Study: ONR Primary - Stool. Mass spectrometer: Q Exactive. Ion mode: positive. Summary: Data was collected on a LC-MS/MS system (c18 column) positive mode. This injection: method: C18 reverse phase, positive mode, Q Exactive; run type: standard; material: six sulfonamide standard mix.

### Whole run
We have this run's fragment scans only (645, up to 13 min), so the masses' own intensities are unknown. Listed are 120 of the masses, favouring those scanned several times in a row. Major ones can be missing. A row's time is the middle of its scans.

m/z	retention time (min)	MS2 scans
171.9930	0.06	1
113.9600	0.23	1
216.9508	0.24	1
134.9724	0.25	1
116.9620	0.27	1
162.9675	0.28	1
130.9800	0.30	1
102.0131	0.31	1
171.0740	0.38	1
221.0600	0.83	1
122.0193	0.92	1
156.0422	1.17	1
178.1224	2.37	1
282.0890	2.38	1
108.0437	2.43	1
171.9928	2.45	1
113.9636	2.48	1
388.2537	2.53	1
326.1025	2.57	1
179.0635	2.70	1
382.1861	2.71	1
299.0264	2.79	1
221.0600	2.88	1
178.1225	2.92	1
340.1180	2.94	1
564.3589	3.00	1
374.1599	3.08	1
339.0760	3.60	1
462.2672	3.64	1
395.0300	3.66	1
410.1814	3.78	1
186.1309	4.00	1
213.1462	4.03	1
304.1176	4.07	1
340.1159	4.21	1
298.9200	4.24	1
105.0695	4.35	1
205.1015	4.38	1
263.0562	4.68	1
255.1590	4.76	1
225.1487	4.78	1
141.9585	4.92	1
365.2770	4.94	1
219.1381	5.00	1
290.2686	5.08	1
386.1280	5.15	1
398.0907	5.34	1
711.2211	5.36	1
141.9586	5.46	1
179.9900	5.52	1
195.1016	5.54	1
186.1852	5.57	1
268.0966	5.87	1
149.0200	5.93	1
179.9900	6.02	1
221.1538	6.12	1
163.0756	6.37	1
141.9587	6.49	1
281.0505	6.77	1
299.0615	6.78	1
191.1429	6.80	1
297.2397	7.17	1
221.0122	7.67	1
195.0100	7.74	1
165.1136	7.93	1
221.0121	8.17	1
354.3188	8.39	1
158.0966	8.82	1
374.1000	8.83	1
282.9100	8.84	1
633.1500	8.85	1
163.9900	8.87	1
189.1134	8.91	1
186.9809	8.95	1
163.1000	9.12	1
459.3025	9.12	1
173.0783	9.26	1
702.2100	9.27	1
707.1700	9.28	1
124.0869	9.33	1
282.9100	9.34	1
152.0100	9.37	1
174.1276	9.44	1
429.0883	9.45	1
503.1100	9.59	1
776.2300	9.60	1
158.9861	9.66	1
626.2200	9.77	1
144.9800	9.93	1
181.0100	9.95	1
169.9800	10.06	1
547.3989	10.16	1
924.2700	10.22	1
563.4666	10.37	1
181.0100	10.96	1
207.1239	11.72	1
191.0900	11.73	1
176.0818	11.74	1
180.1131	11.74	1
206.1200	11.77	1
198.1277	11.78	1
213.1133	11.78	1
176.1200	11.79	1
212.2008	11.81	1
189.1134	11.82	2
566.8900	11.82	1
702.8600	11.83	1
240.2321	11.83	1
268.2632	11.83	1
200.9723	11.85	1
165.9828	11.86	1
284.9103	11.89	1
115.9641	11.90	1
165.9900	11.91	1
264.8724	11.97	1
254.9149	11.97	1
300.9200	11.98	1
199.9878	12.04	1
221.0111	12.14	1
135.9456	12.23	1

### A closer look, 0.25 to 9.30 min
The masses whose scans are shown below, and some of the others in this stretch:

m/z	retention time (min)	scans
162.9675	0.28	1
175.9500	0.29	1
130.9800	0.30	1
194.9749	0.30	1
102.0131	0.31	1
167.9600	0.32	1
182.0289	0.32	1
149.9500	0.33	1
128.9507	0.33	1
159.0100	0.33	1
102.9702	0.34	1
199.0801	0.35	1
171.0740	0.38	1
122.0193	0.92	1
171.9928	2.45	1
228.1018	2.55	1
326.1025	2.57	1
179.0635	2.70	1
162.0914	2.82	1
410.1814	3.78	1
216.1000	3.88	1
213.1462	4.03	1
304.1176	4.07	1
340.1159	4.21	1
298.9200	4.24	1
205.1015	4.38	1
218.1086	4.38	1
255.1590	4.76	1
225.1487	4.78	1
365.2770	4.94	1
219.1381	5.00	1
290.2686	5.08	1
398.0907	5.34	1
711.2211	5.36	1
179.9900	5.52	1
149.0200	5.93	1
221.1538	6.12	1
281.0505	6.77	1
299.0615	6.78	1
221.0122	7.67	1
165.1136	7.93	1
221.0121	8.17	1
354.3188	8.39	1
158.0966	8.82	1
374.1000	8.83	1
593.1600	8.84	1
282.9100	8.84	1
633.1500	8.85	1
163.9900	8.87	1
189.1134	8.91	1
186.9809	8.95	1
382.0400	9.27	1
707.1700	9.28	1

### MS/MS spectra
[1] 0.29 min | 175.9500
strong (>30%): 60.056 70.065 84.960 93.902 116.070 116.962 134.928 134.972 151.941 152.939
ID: Likely inorganic or metal-containing ion.

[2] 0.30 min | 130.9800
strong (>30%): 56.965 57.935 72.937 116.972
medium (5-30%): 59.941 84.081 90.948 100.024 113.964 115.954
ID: Likely inorganic or metal-containing ion.

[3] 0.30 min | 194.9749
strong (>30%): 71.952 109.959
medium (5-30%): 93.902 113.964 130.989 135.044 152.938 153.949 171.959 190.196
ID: Likely inorganic or metal-containing ion.

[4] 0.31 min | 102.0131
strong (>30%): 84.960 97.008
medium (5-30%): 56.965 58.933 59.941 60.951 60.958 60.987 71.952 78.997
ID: Likely inorganic or metal-containing ion.

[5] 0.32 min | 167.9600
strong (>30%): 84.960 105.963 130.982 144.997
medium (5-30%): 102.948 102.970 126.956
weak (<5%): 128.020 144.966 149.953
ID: Likely inorganic or metal-containing ion.

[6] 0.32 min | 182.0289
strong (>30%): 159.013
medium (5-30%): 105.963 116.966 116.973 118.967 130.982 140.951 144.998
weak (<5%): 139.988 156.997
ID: Likely inorganic or metal-containing ion.

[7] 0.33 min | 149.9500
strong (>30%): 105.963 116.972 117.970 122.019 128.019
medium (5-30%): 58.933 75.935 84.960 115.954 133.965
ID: Likely inorganic or metal-containing ion.

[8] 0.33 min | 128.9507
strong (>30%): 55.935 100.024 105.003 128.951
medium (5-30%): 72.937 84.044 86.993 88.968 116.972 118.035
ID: Reads as iron adduct ion (FeC2H3NO2+). A better scan would help confirm this.

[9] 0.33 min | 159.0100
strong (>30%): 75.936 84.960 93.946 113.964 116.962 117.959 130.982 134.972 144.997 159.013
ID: Likely inorganic or metal-containing ion.

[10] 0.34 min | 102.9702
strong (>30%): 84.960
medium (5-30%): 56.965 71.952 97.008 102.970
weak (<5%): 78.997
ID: Likely inorganic or metal-containing ion.

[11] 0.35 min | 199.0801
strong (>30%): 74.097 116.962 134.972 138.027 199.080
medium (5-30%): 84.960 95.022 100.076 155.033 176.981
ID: Unassigned.

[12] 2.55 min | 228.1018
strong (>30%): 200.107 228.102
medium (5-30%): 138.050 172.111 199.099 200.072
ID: Likely formula C14H13NO2 ([M+H]+, ion C14H14NO2+).
Assigned peaks:
  172.111: C12H14N+
  199.099: C13H13NO+•
  200.107: C13H14NO+
  228.102: precursor

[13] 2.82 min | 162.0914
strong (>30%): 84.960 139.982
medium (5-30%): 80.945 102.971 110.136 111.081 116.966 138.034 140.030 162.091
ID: Best ion formula, uncertain: C10H12NO+. The call may need more than this one scan. Some main peaks are unassigned, so the spectrum may be mixed.

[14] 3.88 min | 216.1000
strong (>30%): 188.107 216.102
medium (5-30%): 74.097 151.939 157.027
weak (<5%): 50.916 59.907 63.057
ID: Likely formula C13H13NO2 ([M+H]+, ion C13H14NO2+).
Assigned peaks:
  188.107: C12H14NO+
  216.102: precursor

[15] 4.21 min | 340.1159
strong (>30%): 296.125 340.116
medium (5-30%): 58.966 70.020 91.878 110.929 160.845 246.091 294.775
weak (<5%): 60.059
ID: Best ion formula, uncertain: C17H19NNaO5+.
Assigned peaks:
  246.091: C17H12NO+
  296.125: C16H19NNaO3+
  340.116: precursor

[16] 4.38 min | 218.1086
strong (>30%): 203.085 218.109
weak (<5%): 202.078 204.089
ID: Ranked ion formulas (unconfirmed): C12H13FN3+ 0.55. Top candidate: [M+H]+ of C12H12FN3.

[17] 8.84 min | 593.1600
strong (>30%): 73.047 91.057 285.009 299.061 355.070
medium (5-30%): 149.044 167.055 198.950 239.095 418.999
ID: Likely siloxane background ion.

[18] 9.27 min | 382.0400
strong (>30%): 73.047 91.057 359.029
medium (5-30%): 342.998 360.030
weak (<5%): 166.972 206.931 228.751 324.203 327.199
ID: Likely siloxane background ion.

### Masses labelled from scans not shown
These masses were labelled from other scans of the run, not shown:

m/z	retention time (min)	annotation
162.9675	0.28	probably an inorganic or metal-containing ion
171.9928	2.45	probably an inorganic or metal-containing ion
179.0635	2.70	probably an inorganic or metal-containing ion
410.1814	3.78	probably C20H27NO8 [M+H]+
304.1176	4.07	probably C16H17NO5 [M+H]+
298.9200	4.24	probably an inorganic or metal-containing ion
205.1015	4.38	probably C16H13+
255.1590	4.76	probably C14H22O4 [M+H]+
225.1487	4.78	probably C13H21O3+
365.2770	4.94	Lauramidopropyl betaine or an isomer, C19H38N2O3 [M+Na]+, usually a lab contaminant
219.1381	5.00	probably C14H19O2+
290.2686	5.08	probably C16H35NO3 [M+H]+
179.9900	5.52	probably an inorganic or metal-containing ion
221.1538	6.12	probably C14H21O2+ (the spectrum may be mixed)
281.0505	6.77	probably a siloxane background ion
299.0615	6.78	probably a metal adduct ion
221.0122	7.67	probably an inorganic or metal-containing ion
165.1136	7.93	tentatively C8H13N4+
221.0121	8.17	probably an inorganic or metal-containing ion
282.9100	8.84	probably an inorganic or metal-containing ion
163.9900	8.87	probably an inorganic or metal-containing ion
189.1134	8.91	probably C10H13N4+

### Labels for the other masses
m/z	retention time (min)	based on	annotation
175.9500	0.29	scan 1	probably an inorganic or metal-containing ion
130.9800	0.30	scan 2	probably an inorganic or metal-containing ion
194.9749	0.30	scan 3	probably an inorganic or metal-containing ion
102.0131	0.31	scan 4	probably an inorganic or metal-containing ion
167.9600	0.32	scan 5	probably an inorganic or metal-containing ion
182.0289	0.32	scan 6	probably an inorganic or metal-containing ion
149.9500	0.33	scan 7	probably an inorganic or metal-containing ion
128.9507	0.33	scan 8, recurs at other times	probably an iron adduct ion (perhaps background, or a peak's tail)
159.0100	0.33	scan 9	probably an inorganic or metal-containing ion
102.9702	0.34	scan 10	probably an inorganic or metal-containing ion
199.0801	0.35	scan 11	no label
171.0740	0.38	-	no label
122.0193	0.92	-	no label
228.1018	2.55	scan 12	probably C14H13NO2 [M+H]+
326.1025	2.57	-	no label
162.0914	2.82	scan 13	tentatively C10H12NO+ (the spectrum may be mixed)
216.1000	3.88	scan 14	probably C13H13NO2 [M+H]+
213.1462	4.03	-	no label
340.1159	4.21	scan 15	tentatively C17H19NNaO5+
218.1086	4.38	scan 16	no label
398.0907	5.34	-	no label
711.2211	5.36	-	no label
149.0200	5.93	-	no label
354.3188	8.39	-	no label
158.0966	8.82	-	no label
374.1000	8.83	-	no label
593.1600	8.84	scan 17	probably a siloxane background ion
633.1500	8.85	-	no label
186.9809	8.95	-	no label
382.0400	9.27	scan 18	probably a siloxane background ion
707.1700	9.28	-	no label